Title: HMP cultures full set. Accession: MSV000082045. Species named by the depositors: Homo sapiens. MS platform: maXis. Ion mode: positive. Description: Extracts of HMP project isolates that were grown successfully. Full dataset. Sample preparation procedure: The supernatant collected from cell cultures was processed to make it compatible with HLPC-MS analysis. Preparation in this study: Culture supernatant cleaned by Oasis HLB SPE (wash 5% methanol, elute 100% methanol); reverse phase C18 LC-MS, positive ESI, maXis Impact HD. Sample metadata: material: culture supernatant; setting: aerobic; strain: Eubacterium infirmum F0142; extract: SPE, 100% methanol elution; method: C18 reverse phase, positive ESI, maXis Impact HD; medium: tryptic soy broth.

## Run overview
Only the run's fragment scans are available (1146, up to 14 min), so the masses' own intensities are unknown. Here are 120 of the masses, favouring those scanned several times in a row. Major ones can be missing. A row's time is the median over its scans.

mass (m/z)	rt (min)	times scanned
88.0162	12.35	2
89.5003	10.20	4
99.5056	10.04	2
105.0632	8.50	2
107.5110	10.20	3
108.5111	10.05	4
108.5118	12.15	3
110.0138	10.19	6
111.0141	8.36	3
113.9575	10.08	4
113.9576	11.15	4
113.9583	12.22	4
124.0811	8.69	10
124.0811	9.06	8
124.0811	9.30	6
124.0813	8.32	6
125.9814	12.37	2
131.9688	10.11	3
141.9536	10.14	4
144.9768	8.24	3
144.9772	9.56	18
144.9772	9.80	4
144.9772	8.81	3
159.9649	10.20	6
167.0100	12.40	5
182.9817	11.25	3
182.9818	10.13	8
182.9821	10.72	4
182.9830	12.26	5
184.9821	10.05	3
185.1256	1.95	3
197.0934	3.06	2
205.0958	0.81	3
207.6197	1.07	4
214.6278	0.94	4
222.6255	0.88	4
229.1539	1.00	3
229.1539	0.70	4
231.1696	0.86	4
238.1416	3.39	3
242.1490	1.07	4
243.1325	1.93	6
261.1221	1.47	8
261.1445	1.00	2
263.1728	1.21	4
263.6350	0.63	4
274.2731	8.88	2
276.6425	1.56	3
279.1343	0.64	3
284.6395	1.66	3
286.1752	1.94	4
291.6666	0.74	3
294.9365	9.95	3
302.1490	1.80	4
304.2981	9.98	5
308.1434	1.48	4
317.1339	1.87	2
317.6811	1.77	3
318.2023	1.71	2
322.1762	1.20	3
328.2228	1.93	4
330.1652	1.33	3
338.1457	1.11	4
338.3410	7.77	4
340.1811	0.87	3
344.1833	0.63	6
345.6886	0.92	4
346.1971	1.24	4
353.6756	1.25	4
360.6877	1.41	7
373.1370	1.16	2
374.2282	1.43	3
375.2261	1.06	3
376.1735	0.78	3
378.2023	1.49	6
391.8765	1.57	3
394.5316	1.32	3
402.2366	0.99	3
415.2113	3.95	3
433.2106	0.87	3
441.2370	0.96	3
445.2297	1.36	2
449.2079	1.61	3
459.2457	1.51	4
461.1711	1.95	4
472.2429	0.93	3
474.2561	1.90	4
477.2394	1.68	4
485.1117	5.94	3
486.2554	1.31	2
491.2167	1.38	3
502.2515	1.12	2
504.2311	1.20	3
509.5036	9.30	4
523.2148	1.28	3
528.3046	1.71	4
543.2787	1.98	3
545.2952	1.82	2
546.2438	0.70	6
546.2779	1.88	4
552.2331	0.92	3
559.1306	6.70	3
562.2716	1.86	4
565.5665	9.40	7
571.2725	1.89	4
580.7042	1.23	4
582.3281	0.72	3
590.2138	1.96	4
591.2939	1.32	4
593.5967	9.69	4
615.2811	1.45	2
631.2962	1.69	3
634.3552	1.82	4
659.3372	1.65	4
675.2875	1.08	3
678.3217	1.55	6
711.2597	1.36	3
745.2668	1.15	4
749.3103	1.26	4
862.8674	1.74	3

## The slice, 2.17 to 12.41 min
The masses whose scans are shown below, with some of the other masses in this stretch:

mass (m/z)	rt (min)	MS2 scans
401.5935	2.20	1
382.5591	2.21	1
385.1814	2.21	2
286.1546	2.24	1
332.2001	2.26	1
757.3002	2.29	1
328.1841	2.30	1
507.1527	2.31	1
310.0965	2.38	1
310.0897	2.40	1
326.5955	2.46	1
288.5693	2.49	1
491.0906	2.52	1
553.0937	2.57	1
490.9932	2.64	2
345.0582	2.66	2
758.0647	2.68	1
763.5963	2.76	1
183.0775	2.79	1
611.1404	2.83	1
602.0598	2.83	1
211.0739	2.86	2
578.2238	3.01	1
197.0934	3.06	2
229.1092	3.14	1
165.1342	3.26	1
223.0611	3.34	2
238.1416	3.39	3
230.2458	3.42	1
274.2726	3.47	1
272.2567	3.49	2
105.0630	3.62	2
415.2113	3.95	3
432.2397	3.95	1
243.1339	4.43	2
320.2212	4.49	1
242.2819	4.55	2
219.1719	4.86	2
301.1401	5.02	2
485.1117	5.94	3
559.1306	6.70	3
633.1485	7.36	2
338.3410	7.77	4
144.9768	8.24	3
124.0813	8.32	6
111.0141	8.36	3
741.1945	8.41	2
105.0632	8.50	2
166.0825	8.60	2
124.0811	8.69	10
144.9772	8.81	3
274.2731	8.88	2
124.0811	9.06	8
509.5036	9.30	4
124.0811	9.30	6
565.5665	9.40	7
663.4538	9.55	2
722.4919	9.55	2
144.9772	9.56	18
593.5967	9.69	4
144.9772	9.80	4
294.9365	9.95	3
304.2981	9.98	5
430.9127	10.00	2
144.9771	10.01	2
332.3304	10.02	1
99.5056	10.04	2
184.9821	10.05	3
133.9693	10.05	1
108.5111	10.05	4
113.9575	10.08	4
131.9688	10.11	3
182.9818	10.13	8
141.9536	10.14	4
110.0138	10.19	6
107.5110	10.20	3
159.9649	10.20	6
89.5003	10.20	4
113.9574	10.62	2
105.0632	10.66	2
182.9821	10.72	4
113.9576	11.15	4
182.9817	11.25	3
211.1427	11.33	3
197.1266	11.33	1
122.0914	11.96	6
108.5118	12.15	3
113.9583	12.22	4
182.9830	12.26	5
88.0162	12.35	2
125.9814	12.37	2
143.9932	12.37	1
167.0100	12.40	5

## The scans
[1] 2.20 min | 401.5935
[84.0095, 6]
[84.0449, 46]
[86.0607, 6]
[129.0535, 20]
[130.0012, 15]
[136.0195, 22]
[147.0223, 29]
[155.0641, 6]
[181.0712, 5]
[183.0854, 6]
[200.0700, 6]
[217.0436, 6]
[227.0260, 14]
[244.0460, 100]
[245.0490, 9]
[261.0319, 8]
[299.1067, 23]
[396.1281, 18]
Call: Fragments with one fitting formula: 86.0607 C4H8NO+, 84.0449 C4H6NO+. Formula: undetermined. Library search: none.

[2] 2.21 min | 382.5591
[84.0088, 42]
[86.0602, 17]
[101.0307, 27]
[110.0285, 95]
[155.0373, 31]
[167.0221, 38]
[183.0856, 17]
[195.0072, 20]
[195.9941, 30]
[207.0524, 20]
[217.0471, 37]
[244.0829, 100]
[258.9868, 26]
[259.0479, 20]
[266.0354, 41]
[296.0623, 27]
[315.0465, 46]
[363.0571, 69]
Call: Fragments with one fitting formula: 86.0602 C4H8NO+, 84.0088 C3H2NO2+. Formula: undetermined. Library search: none.

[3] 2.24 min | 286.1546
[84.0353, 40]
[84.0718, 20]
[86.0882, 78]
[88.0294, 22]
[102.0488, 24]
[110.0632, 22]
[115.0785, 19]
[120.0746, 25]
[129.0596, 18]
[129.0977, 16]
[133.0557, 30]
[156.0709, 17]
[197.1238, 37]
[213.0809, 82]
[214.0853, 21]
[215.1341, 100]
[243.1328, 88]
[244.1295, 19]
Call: Best ion formula, uncertain: C16H20N3O2+. This ion alone may not settle the call. Much of the strong signal is not assigned to this ion.

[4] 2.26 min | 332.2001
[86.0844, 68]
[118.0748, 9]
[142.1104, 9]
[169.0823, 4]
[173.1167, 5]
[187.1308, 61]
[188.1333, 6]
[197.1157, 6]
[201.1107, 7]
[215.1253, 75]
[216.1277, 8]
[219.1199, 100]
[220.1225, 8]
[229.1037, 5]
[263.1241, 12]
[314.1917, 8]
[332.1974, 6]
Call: Ranked ion formulas (unconfirmed): C15H30N3O3S+ 0.70. If right, neutral C15H29N3O3S, [M+H]+. If C15H30N3O3S+: peaks explained: 219.1199 C14H19S+, 197.1157 C11H17O3+, 173.1167 C9H17O3+. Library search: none.

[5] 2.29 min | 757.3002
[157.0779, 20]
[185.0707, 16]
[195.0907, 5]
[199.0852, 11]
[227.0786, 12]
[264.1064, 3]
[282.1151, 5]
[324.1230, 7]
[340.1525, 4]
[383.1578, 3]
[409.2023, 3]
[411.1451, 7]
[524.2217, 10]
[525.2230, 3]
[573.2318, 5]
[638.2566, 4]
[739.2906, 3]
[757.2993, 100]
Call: Precursor loses H2O to 739.2906. Formula: undetermined. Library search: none.

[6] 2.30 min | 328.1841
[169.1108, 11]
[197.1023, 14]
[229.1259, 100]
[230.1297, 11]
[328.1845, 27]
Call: Best ion formula, uncertain: C19H23FN3O+. A better scan would help confirm this. (p = 0.64).
Peak assignments: 229.1259: C15H16FN+•; 328.1845: C19H23FN3O+ (precursor)
Structure candidates for C19H22FN3O [M+H]+, most likely first: 11% Azaperone, O=C(CCCN1CCN(c2ccccn2)CC1)c1ccc(F)cc1; 3% CCCCC12CCC(=O)C(CC)=C1c1cc(F)c3n[nH]nc3c1C2; 86% not listed

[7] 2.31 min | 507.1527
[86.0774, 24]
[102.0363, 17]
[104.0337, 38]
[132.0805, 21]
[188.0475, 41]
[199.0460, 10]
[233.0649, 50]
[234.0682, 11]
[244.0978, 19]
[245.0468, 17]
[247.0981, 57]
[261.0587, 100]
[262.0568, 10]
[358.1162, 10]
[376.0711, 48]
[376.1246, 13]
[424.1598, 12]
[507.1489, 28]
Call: Fragments with one fitting formula: 132.0805 C9H10N+, 104.0337 C3H6NO3+. Formula: undetermined. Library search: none.

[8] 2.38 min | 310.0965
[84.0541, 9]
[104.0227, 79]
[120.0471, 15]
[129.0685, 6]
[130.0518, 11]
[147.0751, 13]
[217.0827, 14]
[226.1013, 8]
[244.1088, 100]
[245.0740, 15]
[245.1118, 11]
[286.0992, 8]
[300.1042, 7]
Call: Fragments with one fitting formula: 84.0541 C3H6N3+. Formula: undetermined. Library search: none.

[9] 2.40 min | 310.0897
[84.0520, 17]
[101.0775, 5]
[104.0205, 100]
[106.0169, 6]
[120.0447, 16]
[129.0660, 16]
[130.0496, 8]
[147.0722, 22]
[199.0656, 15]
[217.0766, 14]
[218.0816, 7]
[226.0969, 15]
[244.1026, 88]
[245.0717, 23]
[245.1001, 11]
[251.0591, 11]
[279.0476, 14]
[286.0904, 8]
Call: Precursor loses CH5N to 279.0476. Fragments with one fitting formula: 130.0496 C5H8NO3+. Formula: undetermined. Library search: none.

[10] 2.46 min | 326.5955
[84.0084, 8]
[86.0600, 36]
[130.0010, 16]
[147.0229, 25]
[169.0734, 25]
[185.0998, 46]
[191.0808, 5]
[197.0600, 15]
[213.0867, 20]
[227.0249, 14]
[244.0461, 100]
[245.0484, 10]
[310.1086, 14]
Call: Fragments with one fitting formula: 86.0600 C4H8NO+, 84.0084 C3H2NO2+. Formula: undetermined. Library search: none.

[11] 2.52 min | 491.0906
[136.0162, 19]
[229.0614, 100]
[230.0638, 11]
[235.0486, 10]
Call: Formula: undetermined. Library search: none.

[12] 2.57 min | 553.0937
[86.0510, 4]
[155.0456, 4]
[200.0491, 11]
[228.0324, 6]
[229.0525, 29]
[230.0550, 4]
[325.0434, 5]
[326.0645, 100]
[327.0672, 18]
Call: Ranked ion formulas (unconfirmed): C23H25N2O10S2+ 0.08. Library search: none.

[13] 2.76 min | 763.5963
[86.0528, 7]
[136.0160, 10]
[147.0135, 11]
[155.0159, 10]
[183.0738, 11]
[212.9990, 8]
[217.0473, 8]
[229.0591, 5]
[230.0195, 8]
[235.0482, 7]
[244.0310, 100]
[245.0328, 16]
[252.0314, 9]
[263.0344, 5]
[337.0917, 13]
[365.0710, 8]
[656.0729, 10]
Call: Best ion formula, uncertain: C41H84N2O8P+.

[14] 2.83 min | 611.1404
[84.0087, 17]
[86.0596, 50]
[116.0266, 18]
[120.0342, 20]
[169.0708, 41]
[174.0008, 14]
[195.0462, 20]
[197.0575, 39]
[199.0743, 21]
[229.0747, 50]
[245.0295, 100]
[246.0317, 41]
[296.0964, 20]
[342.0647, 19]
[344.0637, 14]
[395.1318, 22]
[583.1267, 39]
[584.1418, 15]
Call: Fragments with one fitting formula: 86.0596 C4H8NO+, 84.0087 C3H2NO2+. Formula: undetermined. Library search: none.

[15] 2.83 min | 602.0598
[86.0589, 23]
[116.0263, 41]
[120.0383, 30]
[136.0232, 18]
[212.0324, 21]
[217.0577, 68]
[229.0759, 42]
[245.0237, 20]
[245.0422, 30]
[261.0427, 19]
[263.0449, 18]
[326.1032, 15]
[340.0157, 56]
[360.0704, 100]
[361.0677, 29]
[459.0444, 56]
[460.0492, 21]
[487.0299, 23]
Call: Fragments with one fitting formula: 86.0589 C4H8NO+. Formula: undetermined. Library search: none.

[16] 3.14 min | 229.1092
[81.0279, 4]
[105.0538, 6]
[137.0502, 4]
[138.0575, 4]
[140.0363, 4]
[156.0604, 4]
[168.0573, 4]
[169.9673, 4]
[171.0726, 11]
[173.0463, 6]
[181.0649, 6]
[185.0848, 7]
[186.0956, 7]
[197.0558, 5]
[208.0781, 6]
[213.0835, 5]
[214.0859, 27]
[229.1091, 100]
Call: Precursor loses C4H8 to 173.0463. Formula: undetermined. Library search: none.

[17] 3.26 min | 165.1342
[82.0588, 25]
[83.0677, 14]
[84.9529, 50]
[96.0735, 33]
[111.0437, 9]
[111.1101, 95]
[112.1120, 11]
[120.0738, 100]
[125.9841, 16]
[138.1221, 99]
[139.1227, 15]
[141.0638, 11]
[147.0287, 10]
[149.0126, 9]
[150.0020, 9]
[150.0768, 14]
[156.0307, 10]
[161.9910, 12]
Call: Precursor loses HCN to 138.1221. Formula: undetermined. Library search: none.

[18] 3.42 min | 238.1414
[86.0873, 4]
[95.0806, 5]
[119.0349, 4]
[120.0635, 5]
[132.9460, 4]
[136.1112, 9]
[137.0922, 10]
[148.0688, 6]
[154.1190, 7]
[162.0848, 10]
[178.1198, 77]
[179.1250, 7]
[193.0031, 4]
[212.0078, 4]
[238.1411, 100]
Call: Best ion formula, uncertain: C11H21NNaO3+. (p = 0.78).
Peak assignments: 136.1112: C9H14N+; 137.0922: C7H14NaO+ (C4H7NO2 lost); 154.1190: C7H17NNaO+ (C4H4O2 lost); 178.1198: C9H17NNaO+ (C2H4O2 lost); 238.1411: C11H21NNaO3+ (precursor)
Structure candidates for C11H21NO3 [M+Na]+, most likely first: 10% ethyl 7-acetamidoheptanoate, CCOC(=O)CCCCCCNC(C)=O; 90% not listed

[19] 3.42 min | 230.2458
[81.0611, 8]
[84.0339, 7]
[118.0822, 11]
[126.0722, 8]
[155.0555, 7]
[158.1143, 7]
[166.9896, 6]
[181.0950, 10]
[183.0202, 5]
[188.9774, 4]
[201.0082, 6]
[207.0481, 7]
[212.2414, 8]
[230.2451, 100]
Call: Best ion formula, uncertain: C14H32NO+. A better scan would help confirm this.

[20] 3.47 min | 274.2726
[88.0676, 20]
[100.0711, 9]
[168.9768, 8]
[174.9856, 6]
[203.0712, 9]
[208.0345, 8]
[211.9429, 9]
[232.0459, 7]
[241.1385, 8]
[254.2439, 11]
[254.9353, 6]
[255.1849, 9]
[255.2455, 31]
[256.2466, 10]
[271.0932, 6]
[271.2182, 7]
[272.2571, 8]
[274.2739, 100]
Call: Best ion formula, uncertain: C16H36NO2+. A better scan would help confirm this.

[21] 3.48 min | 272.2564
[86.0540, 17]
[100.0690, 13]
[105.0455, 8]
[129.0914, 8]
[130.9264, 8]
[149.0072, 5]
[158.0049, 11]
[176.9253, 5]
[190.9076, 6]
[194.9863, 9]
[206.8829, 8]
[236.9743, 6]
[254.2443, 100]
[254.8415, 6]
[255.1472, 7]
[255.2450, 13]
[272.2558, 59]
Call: Composition C16H34NO2+; not identified further. A better scan would help confirm this.

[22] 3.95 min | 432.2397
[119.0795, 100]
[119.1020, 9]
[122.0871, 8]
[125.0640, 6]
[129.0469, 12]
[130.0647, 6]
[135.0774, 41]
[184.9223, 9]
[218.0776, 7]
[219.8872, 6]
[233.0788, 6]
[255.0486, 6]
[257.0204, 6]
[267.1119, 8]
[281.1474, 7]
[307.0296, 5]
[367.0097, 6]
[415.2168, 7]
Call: Best ion formula, uncertain: C24H34NO6+.

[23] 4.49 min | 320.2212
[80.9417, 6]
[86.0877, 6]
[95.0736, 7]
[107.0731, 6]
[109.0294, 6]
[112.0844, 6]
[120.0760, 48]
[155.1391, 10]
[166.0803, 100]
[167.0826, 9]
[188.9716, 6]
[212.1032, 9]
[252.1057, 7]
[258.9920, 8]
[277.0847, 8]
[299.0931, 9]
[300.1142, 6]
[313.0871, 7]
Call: Composition C19H30NO3+; not identified further. Much of the strong signal is not assigned to this ion.

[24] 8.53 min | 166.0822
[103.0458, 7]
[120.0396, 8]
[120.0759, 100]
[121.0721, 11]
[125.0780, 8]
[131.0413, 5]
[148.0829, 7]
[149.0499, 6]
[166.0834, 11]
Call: Precursor loses CH2O2 to 120.0759. Ranked ion formulas (unconfirmed): C4H12N3O4+ 0.60. If right, neutral C4H11N3O4, [M+H]+. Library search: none.

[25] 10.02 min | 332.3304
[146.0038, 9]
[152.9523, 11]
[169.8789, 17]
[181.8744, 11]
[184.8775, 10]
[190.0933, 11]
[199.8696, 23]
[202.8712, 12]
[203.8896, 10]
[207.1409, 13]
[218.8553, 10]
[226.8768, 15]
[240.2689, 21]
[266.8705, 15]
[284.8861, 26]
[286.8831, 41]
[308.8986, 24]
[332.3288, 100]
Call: Best ion formula, uncertain: C23H42N+. Much of the strong signal is not assigned to this ion.

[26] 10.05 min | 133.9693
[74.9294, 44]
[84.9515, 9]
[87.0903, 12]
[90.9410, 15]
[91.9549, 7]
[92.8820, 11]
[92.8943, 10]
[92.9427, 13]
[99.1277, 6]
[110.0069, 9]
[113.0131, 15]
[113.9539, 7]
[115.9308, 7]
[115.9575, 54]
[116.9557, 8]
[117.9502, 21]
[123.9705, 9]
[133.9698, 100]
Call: Reads as inorganic or metal-containing ion. A better scan would help confirm this. (p = 0.61)

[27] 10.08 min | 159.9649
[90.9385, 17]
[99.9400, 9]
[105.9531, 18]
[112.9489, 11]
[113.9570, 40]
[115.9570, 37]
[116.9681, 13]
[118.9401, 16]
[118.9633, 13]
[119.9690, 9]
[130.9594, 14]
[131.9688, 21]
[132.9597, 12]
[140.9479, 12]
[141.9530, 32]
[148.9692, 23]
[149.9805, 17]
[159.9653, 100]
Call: Reads as inorganic or metal-containing ion. A better scan would help confirm this. (p = 0.78)

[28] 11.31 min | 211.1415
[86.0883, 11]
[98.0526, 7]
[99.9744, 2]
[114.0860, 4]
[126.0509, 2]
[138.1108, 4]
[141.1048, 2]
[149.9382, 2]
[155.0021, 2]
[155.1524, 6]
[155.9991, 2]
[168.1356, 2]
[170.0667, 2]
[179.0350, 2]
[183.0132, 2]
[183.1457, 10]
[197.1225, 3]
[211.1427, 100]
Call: Precursor loses CO to 183.1457, HNCO to 168.1356. Formula: undetermined. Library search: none.

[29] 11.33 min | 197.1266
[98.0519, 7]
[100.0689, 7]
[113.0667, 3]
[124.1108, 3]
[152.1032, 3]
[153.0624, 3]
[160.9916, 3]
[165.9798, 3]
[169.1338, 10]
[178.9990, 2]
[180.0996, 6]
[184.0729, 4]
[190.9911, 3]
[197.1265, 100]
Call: Precursor loses NH3 to 180.0996. Formula: undetermined. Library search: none.

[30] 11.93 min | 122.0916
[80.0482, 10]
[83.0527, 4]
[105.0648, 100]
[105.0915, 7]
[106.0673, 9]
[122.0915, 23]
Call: Best ion formula, uncertain: C3H12N3O2+. A better scan would help confirm this. (p = 0.84).
Peak assignments: 105.0648: C3H9N2O2+ (NH3 lost); 122.0915: C3H12N3O2+ (precursor)

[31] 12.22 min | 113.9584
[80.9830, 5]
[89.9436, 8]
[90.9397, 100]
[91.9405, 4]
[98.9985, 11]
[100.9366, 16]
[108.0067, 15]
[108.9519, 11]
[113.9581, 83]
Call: Reads as inorganic or metal-containing ion. A better scan would help confirm this. (p = 0.57)

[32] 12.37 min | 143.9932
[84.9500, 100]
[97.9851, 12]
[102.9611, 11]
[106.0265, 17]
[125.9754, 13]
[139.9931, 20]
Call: Reads as inorganic or metal-containing ion. A better scan would help confirm this. (p = 0.60)

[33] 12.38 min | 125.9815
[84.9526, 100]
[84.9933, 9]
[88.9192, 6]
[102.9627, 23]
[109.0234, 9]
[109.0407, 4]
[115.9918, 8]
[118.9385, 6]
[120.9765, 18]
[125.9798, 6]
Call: Reads as inorganic or metal-containing ion. (p = 0.80)

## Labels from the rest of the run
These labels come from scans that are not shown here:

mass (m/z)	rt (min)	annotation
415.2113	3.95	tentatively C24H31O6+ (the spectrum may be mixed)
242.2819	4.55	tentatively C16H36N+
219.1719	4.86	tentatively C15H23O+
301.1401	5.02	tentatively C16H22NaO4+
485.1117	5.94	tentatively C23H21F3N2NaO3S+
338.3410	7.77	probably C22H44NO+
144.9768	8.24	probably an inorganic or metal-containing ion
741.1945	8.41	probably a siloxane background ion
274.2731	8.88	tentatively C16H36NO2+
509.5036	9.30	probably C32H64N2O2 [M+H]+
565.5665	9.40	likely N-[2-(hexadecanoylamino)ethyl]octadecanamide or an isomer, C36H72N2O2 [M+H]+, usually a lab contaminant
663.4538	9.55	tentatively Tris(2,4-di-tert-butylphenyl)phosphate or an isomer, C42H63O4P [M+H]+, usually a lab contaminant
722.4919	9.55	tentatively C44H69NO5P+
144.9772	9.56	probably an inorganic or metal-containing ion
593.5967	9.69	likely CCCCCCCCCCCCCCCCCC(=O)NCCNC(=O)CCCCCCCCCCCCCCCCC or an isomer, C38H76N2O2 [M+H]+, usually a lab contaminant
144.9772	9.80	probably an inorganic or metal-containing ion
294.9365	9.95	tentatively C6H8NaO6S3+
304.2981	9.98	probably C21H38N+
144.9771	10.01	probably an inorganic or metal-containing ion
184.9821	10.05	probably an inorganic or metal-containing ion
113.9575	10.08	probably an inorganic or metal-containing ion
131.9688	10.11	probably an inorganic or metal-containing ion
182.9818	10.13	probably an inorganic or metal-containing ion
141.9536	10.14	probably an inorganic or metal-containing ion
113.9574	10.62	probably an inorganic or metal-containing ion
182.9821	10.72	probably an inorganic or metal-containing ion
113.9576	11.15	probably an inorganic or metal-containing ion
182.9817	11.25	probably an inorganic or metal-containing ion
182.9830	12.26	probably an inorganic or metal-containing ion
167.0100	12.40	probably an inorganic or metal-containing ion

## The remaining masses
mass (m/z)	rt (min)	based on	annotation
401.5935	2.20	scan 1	not assigned
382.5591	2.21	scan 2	not assigned
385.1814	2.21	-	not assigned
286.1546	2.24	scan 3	tentatively C16H20N3O2+ (the spectrum may be mixed)
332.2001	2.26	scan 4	not assigned
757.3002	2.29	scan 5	not assigned
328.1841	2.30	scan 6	tentatively C19H23FN3O+
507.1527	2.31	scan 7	not assigned
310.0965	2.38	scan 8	not assigned
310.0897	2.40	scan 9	not assigned
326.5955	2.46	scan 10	not assigned
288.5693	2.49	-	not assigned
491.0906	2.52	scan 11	not assigned
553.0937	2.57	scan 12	not assigned
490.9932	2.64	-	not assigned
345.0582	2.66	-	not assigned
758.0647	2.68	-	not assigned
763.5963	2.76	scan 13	tentatively C41H84N2O8P+
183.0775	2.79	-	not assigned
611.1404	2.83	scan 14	not assigned
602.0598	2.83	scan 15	not assigned
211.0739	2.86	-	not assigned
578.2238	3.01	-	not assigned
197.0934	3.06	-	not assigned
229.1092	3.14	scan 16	not assigned
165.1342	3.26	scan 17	not assigned
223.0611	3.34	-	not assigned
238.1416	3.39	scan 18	tentatively C11H21NNaO3+
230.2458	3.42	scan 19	tentatively C14H32NO+
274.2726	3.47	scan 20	tentatively C16H36NO2+
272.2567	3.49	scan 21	probably C16H34NO2+
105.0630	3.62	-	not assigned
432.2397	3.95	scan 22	tentatively C24H34NO6+
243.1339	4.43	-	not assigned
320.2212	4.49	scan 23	probably C19H30NO3+ (the spectrum may be mixed)
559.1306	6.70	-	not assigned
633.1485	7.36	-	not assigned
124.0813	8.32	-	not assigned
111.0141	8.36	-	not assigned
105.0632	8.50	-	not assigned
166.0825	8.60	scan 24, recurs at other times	not assigned (perhaps background, or a peak's tail)
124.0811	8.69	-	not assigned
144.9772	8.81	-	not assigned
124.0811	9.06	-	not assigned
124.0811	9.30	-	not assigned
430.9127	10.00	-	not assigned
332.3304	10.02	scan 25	tentatively C23H42N+ (the spectrum may be mixed)
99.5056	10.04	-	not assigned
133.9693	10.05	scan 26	probably an inorganic or metal-containing ion
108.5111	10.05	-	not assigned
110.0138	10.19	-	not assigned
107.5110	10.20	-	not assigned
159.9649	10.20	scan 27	probably an inorganic or metal-containing ion
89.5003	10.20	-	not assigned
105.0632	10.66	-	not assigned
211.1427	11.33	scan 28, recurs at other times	not assigned (perhaps background, or a peak's tail)
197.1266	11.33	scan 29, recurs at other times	not assigned (perhaps background, or a peak's tail)
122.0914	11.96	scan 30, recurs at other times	tentatively C3H12N3O2+ (perhaps background, or a peak's tail)
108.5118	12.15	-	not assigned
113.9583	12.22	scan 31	probably an inorganic or metal-containing ion
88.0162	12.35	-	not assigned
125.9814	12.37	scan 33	probably an inorganic or metal-containing ion
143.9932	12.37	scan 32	probably an inorganic or metal-containing ion